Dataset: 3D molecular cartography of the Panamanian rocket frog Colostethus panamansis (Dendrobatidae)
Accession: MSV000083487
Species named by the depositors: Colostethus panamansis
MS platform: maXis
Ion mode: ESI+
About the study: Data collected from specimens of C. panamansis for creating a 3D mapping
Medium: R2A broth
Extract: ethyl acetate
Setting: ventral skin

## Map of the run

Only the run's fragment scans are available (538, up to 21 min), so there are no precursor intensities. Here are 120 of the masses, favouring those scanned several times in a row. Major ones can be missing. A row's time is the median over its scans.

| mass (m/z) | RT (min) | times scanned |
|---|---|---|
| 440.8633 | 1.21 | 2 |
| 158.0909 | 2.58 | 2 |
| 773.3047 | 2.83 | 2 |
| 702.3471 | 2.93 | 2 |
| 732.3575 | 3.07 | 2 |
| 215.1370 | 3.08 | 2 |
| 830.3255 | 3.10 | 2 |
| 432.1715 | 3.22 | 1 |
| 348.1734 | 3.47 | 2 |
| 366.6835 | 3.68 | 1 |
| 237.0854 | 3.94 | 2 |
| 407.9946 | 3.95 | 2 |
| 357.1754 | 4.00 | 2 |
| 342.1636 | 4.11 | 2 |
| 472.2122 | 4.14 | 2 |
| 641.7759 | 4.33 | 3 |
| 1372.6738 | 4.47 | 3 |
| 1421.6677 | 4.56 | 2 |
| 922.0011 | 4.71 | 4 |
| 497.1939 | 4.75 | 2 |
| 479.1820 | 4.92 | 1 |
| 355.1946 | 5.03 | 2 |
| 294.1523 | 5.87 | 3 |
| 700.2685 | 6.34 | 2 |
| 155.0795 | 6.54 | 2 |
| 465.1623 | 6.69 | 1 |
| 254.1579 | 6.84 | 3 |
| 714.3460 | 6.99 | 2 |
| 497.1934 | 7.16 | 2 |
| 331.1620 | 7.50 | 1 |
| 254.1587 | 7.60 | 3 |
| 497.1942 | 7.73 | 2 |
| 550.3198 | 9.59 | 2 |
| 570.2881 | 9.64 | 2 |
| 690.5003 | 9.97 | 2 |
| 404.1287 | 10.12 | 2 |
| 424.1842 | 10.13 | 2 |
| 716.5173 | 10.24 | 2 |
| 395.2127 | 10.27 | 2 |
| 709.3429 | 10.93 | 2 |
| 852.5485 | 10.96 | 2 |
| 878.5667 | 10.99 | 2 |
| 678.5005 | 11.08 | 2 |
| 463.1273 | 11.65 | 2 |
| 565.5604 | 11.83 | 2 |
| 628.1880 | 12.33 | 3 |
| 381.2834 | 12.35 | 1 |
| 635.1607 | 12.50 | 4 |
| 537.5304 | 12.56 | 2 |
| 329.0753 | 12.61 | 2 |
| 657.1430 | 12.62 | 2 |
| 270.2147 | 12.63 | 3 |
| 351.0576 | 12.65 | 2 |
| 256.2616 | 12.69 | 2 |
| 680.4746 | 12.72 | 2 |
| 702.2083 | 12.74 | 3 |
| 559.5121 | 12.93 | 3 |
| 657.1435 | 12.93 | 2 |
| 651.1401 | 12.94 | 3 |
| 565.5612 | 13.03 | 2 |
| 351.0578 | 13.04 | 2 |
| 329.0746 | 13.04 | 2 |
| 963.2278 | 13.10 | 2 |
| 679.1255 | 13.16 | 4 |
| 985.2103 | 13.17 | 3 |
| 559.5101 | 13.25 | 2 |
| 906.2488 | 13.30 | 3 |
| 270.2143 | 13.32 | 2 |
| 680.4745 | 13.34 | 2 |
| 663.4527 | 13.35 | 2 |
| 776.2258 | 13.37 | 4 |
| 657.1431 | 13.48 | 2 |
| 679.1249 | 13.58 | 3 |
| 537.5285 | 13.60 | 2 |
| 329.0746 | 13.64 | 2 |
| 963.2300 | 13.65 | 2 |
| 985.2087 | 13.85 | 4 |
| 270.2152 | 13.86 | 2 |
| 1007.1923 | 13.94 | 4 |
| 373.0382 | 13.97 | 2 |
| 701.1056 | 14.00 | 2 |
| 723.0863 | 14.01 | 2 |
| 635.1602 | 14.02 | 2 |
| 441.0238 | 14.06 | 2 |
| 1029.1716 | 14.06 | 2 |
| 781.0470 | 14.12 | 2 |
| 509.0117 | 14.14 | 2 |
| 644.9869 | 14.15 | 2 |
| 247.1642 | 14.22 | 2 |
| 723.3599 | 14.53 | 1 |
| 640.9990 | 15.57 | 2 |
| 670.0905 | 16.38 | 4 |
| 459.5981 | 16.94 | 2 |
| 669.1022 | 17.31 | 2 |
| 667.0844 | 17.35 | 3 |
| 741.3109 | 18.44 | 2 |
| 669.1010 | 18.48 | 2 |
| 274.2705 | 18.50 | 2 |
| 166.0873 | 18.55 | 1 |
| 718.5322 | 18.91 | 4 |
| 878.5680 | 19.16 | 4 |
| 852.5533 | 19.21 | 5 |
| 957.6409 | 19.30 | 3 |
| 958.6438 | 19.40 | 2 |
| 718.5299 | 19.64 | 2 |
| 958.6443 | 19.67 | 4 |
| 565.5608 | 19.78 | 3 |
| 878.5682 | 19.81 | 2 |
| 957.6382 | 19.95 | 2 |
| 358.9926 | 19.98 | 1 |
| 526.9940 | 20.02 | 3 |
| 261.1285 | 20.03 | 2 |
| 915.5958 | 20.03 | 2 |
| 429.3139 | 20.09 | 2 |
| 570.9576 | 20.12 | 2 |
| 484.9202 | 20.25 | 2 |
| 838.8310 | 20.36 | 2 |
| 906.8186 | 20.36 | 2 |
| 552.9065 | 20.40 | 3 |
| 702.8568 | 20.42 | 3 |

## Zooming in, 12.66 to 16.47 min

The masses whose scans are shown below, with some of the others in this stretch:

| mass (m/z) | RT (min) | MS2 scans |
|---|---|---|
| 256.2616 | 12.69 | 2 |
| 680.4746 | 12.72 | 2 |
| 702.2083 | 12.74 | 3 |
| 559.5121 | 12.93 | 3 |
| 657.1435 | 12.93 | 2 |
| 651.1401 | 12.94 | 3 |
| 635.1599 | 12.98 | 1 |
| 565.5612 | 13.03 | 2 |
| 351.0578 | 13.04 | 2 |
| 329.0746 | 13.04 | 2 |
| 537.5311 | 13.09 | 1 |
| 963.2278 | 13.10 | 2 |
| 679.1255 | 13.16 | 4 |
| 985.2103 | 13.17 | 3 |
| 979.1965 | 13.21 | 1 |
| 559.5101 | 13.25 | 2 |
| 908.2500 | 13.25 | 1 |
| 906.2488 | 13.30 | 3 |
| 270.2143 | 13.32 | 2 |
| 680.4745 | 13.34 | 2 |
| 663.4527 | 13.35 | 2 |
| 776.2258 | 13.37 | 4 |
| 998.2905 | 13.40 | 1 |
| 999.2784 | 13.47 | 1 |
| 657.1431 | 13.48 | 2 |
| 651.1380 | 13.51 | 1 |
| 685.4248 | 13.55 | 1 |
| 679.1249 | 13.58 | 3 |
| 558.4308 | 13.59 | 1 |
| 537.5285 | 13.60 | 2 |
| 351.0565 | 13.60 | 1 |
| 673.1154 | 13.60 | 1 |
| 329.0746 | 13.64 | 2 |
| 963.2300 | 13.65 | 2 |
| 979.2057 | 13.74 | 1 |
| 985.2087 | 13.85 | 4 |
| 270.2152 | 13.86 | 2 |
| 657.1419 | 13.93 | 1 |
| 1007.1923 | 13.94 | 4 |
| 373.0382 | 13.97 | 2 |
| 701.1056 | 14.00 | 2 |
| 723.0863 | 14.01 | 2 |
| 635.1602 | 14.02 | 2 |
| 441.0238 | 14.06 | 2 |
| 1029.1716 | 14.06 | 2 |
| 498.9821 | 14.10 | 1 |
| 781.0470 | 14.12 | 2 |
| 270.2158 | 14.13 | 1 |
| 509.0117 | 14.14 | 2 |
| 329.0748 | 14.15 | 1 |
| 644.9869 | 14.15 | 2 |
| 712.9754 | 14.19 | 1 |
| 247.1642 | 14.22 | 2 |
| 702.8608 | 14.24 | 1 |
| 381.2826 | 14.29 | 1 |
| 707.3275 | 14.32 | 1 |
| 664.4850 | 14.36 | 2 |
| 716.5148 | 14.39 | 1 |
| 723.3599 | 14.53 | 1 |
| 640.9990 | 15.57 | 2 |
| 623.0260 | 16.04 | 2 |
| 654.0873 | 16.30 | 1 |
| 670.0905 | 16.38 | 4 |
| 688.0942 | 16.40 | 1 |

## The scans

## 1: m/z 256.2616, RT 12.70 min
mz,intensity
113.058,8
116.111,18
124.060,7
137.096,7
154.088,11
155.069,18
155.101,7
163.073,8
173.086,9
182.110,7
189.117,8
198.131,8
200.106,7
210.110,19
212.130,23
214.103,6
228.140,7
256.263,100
Best ion formula, uncertain: C16H34NO+. This spectrum alone may not be enough to confirm it.

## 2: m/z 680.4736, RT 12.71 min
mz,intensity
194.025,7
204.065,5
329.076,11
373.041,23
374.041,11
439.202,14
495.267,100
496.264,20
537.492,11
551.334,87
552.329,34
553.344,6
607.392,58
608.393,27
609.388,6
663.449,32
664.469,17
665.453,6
Best ion formula, uncertain: C42H67NO4P+. Estimated probability 0.86. Likely class: Organic phosphoric acids and derivatives.
Peaks: m/z 663.449 C42H64O4P+ (loss of NH3); m/z 607.392 C38H56O4P+ (loss of C4H11N); m/z 553.344 C34H50O4P+; m/z 552.329 C33H47NO4P+; m/z 551.334 C34H48O4P+; m/z 496.264 C29H39NO4P+; m/z 495.267 C30H40O4P+; m/z 439.202 C26H32O4P+

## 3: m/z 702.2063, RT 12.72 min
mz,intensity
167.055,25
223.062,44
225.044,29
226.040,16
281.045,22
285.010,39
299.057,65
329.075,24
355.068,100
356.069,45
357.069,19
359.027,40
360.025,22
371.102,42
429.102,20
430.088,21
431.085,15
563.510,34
Likely siloxane background ion. Estimated probability 0.95.

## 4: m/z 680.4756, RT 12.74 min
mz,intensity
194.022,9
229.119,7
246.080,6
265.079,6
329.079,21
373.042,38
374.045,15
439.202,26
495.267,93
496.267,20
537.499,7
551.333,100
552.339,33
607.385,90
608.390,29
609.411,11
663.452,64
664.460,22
Best ion formula, uncertain: C42H67NO4P+. Estimated probability 0.86.
Peaks: m/z 663.452 C42H64O4P+ (loss of NH3); m/z 609.411 C38H58O4P+ (loss of C4H9N); m/z 607.385 C38H56O4P+ (loss of C4H11N); m/z 551.333 C34H48O4P+; m/z 537.499 C38H65O+; m/z 496.267 C29H39NO4P+; m/z 495.267 C30H40O4P+; m/z 439.202 C26H32O4P+

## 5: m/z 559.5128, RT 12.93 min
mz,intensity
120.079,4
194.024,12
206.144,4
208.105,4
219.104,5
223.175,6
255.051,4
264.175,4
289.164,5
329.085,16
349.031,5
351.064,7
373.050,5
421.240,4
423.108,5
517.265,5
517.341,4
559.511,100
Best ion formula, uncertain: C34H68N2NaO2+. Another ion of the same compound would help confirm this.

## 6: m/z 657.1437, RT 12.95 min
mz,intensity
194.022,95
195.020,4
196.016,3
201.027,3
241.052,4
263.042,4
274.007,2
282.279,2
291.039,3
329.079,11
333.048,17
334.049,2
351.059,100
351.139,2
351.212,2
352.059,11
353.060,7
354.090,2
Ranked ion formulas (unconfirmed): C29H30NaO16+ 0.28. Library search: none.

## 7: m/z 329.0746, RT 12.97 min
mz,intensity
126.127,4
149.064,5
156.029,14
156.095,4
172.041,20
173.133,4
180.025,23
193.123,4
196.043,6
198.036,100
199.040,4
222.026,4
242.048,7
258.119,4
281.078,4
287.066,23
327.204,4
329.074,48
Mass differences fit C2H2O to 287.066. Ranked ion formulas (unconfirmed): C14H12F3N2O4+ 0.24. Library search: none.

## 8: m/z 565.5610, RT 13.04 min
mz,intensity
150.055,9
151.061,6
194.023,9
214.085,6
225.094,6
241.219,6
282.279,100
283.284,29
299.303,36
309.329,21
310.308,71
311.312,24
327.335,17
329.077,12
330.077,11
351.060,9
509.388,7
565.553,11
[M+H]+ of C36H72N2O2; a weak lead is N-[2-(hexadecanoylamino)ethyl]octadecanamide, CCCCCCCCCCCCCCCCCC(=O)NCCNC(=O)CCCCCCCCCCCCCCC or something close to it. A better scan would help confirm this. Estimated probability 0.67.
Peaks: m/z 327.335 C20H43N2O+; m/z 310.308 C20H40NO+; m/z 309.329 C20H41N2+; m/z 299.303 C18H39N2O+; m/z 282.279 C18H36NO+; m/z 241.219 C15H29O2+

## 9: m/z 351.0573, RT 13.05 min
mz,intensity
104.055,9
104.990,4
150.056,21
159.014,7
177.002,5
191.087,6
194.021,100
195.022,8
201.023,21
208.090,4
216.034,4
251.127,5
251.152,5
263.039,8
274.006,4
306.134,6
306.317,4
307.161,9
Ranked ion formulas (unconfirmed): C11H16N2O9P+ 0.09. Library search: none.

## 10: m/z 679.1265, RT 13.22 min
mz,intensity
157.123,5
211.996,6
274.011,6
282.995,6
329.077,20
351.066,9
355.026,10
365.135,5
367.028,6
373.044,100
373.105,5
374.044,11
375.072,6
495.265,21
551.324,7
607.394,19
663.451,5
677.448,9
Ranked ion formulas (unconfirmed): C33H27O16+ 0.23. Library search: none.

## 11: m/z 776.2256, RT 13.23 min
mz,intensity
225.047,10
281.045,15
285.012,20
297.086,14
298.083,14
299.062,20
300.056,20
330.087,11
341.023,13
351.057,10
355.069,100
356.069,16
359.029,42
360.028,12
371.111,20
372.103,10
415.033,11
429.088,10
Likely siloxane background ion. A better scan would help confirm this. Estimated probability 0.91.

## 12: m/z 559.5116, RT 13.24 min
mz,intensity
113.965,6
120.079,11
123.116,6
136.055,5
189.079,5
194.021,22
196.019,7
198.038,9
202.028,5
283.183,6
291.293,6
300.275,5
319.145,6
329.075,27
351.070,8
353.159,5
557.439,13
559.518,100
Best ion formula, uncertain: C34H68N2NaO2+. Another ion of the same compound would help confirm this.

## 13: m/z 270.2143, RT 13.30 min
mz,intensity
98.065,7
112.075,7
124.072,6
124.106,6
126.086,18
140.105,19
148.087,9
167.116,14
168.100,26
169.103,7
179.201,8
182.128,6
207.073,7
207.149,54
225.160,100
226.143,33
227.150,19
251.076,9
Best ion formula, uncertain: C14H28N3O2+. A better scan would help confirm this. Estimated probability 0.83.
Peaks: m/z 225.160 C12H21N2O2+ (loss of C2H7N); m/z 207.149 C12H19N2O+; m/z 182.128 C9H16N3O+ (loss of C5H12O); m/z 168.100 C9H14NO2+; m/z 167.116 C9H15N2O+; m/z 148.087 C8H10N3+; m/z 112.075 C6H10NO+

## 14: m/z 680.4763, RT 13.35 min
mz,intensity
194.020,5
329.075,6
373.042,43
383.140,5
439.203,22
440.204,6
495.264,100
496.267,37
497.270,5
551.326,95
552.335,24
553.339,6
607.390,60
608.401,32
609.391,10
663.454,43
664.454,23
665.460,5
Best ion formula, uncertain: C42H67NO4P+. Estimated probability 0.63.
Peaks: m/z 664.454 C41H63NO4P+ (loss of CH4); m/z 663.454 C42H64O4P+ (loss of NH3); m/z 607.390 C38H56O4P+ (loss of C4H11N); m/z 551.326 C34H48O4P+; m/z 495.264 C30H40O4P+; m/z 439.203 C26H32O4P+; m/z 383.140 C22H24O4P+

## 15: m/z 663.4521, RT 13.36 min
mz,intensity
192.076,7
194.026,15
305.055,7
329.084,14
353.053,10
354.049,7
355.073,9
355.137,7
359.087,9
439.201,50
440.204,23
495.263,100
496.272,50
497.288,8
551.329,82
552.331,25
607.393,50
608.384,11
Tentative: Tris(2,4-di-tert-butylphenyl)phosphate (C42H63O4P, [M+H]+), CC(C)(C)c1ccc(OP(=O)(Oc2ccc(C(C)(C)C)cc2C(C)(C)C)Oc2ccc(C(C)(C)C)cc2C(C)(C)C)c(C(C)(C)C)c1, or a close isomer.
Peaks: m/z 607.393 C38H56O4P+ (loss of C4H8); m/z 551.329 C34H48O4P+; m/z 495.263 C30H40O4P+; m/z 439.201 C26H32O4P+

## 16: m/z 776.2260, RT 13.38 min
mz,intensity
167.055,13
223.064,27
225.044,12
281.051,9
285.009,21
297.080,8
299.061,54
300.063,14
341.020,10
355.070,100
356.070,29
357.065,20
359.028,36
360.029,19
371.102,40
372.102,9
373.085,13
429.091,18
Likely siloxane background ion. Estimated probability 0.95.

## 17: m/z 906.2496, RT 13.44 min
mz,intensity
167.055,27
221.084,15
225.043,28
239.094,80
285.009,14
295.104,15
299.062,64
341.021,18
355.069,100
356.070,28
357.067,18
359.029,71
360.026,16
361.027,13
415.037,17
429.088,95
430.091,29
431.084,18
Likely siloxane background ion. Estimated probability 0.95.

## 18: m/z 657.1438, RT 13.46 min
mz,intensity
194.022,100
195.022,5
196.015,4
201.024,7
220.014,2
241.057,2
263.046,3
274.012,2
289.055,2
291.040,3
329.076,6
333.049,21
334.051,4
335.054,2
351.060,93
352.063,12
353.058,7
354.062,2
Ranked ion formulas (unconfirmed): C29H30NaO16+ 0.16. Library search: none.

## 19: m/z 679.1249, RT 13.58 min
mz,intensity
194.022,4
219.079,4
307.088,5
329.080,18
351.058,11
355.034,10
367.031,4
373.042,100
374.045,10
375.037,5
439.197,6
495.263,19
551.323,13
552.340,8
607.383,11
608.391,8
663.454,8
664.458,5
Ranked ion formulas (unconfirmed): C33H27O16+ 0.09. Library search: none.

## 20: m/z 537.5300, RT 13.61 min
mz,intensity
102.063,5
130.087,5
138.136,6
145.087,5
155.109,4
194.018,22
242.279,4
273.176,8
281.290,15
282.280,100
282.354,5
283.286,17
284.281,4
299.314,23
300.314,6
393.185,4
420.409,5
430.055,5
[M+H]+ of C34H68N2O2; a weak lead is N-[2-(hexadecanoylamino)ethyl]hexadecanamide, CCCCCCCCCCCCCCCC(=O)NCCNC(=O)CCCCCCCCCCCCCCC or something close to it. Estimated probability 0.51.
Peaks: m/z 282.280 C18H36NO+; m/z 130.087 C6H12NO2+
Ranked candidates for C34H68N2O2 [M+H]+: 0.47 N-[2-(hexadecanoylamino)ethyl]hexadecanamide, CCCCCCCCCCCCCCCC(=O)NCCNC(=O)CCCCCCCCCCCCCCC; 0.53 other

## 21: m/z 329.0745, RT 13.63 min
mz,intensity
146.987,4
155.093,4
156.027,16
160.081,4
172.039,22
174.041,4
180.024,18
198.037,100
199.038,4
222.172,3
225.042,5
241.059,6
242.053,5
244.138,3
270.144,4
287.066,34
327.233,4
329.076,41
Mass differences fit C2H2O to 287.066. Ranked ion formulas (unconfirmed): C14H12F3N2O4+ 0.21; C12H17N4O3S2+ 0.21. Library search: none.

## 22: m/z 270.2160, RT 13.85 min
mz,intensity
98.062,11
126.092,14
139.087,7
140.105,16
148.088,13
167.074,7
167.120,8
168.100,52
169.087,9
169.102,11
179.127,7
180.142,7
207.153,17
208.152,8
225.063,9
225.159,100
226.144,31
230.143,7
Best ion formula, uncertain: C14H28N3O2+. A better scan would help confirm this. Estimated probability 0.73.
Peaks: m/z 225.159 C12H21N2O2+ (loss of C2H7N); m/z 168.100 C9H14NO2+; m/z 140.105 C8H14NO+; m/z 139.087 C7H11N2O+; m/z 126.092 C7H12NO+

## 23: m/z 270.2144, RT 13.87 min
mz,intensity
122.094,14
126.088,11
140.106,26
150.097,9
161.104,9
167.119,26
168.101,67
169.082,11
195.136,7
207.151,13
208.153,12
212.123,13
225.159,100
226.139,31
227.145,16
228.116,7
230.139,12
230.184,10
Best ion formula, uncertain: C14H28N3O2+. A better scan would help confirm this. Estimated probability 0.82.
Peaks: m/z 230.184 C11H24N3O2+ (loss of C3H4); m/z 225.159 C12H21N2O2+ (loss of C2H7N); m/z 207.151 C12H19N2O+; m/z 168.101 C9H14NO2+; m/z 167.119 C9H15N2O+; m/z 140.106 C8H14NO+; m/z 122.094 C3H12N3O2+

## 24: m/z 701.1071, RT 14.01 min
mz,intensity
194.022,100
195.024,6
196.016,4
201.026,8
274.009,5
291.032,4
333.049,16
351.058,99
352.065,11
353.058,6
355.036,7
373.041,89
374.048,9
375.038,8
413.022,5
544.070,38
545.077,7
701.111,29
Possibly a dimer of the ion at 351.058. Ranked ion formulas (unconfirmed): C24H29O24+ 0.11. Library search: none.

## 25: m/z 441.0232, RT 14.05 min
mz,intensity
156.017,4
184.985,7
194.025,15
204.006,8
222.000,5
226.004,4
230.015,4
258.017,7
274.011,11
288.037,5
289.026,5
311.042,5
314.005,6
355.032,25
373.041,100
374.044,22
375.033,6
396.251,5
Ranked ion formulas (unconfirmed): C17H14O12P+ 0.54. If C17H14O12P+: assigned product ions: 311.042 C13H11O9+, 289.026 C14H10O5P+, 184.985 C3H6O7P+. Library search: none.

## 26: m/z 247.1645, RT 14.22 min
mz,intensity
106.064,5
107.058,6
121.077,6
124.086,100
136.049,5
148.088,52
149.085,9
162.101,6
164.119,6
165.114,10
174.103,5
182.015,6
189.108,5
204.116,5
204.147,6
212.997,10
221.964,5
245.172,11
Best ion formula, uncertain: C12H19N6+. A better scan would help confirm this. Estimated probability 0.85.
Peaks: m/z 174.103 C10H12N3+ (loss of C2H7N3); m/z 165.114 C8H13N4+ (loss of C4H6N2); m/z 164.119 C9H14N3+ (loss of C3H5N3); m/z 162.101 C9H12N3+ (loss of C3H7N3); m/z 148.088 C8H10N3+ (loss of C4H9N3); m/z 124.086 C6H10N3+; m/z 121.077 C7H9N2+; m/z 106.064 C7H8N+

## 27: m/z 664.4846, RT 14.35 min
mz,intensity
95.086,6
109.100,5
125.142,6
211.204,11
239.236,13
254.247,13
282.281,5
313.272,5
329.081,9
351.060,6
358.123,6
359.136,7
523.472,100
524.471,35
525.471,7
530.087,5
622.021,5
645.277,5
A weak lead: PE 30:0, C35H70NO8P, [M+H]+. Estimated probability 0.58.
Peaks: m/z 523.472 C33H63O4+; m/z 313.272 C19H37O3+; m/z 282.281 C18H36NO+; m/z 254.247 C16H32NO+; m/z 239.236 C16H31O+; m/z 211.204 C14H27O+; m/z 109.100 C8H13+; m/z 95.086 C7H11+

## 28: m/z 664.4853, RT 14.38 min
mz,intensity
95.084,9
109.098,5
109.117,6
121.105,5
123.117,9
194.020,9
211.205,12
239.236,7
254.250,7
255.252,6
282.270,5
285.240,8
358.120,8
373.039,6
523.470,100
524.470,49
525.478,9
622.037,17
Likely the lipid PE 30:0 (C35H70NO8P, [M+H]+). Estimated probability 0.75.
Peaks: m/z 523.470 C33H63O4+; m/z 285.240 C17H33O3+; m/z 254.250 C16H32NO+; m/z 239.236 C16H31O+; m/z 211.205 C14H27O+; m/z 194.020 C5H9NO5P+; m/z 123.117 C9H15+; m/z 95.084 C7H11+

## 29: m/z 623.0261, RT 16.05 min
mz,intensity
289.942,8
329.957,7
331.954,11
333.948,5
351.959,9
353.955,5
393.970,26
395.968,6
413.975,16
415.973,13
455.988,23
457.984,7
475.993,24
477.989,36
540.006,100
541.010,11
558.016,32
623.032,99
Likely inorganic or metal-containing ion. Estimated probability 0.80.

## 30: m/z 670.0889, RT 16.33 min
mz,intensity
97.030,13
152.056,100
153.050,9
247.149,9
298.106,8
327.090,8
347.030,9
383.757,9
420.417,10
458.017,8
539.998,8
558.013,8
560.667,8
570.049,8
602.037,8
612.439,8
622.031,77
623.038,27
Best ion formula, uncertain: C19H26N7O16P2+. Estimated probability 0.62.
Peaks: m/z 622.031 C17H18N7O15P2+; m/z 153.050 C3H9N2O5+; m/z 97.030 C5H5O2+
Ranked candidates for C19H25N7O16P2 [M+H]+: 0.38 Nc1nc2c(ncn2C2OC(CO)C(OP(=O)(O)OCC3OC(n4ccc(=O)[nH]c4=O)C(O)C3OP(=O)(O)O)C2O)c(=O)[nH]1; 0.62 other

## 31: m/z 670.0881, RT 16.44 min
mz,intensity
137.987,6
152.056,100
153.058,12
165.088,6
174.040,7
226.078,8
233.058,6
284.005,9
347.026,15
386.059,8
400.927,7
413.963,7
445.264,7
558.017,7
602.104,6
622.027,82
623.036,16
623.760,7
Best ion formula, uncertain: C19H26N7O16P2+. A better scan would help confirm this. Estimated probability 0.67.
Peaks: m/z 622.027 C17H18N7O15P2+
Ranked candidates for C19H25N7O16P2 [M+H]+: 0.24 Nc1nc2c(ncn2C2OC(CO)C(OP(=O)(O)OCC3OC(n4ccc(=O)[nH]c4=O)C(O)C3OP(=O)(O)O)C2O)c(=O)[nH]1; 0.04 Nc1nc2c(ncn2C2OC(COP(=O)(O)O)C(O)C2OP(=O)(O)OCC2OC(n3ccc(=O)[nH]c3=O)C(O)C2O)c(=O)[nH]1; 0.03 Nc1nc2c(ncn2C2OC(COP(=O)(O)O)C(OP(=O)(O)OCC3OC(n4ccc(=O)[nH]c4=O)C(O)C3O)C2O)c(=O)[nH]1; 0.69 other

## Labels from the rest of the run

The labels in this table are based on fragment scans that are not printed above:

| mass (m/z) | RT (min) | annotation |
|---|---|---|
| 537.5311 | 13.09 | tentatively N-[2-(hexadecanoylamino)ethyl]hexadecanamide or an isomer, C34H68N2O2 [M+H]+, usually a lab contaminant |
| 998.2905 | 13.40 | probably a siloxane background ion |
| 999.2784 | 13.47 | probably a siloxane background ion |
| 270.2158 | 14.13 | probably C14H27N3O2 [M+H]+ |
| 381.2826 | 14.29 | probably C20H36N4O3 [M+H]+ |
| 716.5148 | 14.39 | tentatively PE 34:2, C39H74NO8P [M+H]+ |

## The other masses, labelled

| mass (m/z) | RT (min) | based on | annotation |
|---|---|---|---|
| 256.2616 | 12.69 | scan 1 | tentatively C16H34NO+ |
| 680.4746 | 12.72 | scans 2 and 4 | tentatively C42H67NO4P+ |
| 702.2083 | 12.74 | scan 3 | probably a siloxane background ion |
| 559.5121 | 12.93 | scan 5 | tentatively C34H68N2NaO2+ |
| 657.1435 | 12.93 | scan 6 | unlabelled |
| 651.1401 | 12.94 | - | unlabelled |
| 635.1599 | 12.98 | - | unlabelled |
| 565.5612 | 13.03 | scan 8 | tentatively N-[2-(hexadecanoylamino)ethyl]octadecanamide or an isomer, C36H72N2O2 [M+H]+, usually a lab contaminant |
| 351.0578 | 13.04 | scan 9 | unlabelled |
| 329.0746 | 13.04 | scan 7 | unlabelled |
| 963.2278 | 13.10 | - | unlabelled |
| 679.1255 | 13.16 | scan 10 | unlabelled |
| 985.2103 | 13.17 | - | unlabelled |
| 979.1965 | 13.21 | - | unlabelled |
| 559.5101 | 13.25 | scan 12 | tentatively C34H68N2NaO2+ |
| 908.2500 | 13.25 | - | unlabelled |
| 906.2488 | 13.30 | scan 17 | probably a siloxane background ion |
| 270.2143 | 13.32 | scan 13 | tentatively C14H28N3O2+ |
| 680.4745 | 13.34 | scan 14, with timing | probably [M+NH4]+ of the molecule that gives 663.4527 (tentatively Tris(2,4-di-tert-butylphenyl)phosphate or an isomer), usually a lab contaminant |
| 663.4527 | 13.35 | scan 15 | tentatively Tris(2,4-di-tert-butylphenyl)phosphate or an isomer, C42H63O4P [M+H]+, usually a lab contaminant |
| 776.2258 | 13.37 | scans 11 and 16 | probably a siloxane background ion |
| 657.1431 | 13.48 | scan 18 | unlabelled |
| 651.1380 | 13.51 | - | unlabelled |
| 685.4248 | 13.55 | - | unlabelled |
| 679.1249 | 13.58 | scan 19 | unlabelled |
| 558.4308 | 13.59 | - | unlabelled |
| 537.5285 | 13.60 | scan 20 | tentatively N-[2-(hexadecanoylamino)ethyl]hexadecanamide or an isomer, C34H68N2O2 [M+H]+, usually a lab contaminant |
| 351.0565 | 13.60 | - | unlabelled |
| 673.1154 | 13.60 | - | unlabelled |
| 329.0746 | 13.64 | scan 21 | unlabelled |
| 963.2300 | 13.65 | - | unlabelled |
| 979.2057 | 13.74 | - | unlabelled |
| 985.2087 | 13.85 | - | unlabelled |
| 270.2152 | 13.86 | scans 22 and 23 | tentatively C14H28N3O2+ |
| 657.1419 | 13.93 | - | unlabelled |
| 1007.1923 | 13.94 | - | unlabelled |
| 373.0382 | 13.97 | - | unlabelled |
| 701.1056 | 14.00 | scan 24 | unlabelled |
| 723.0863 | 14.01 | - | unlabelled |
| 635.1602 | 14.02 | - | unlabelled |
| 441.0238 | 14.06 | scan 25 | unlabelled |
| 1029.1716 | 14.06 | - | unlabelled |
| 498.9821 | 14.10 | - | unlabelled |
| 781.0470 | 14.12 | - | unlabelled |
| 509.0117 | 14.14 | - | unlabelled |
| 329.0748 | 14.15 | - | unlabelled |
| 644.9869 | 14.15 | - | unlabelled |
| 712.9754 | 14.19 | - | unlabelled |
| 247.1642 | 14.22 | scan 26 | tentatively C12H19N6+ |
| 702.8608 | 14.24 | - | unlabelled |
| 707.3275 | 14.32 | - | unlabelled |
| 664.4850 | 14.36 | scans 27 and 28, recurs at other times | likely PE 30:0, C35H70NO8P [M+H]+ (perhaps background, or a peak's tail) |
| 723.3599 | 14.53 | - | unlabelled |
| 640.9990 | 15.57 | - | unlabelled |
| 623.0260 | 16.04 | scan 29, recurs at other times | probably an inorganic or metal-containing ion (perhaps background, or a peak's tail) |
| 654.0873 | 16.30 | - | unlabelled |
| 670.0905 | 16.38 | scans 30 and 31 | tentatively C19H26N7O16P2+ |
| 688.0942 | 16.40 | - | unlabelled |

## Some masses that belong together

- At 13.35 min, 2 masses probably come from one molecule, tentatively Tris(2,4-di-tert-butylphenyl)phosphate or an isomer (C42H63O4P), usually a lab contaminant: 663.4527 [M+H]+ and 680.4745 [M+NH4]+.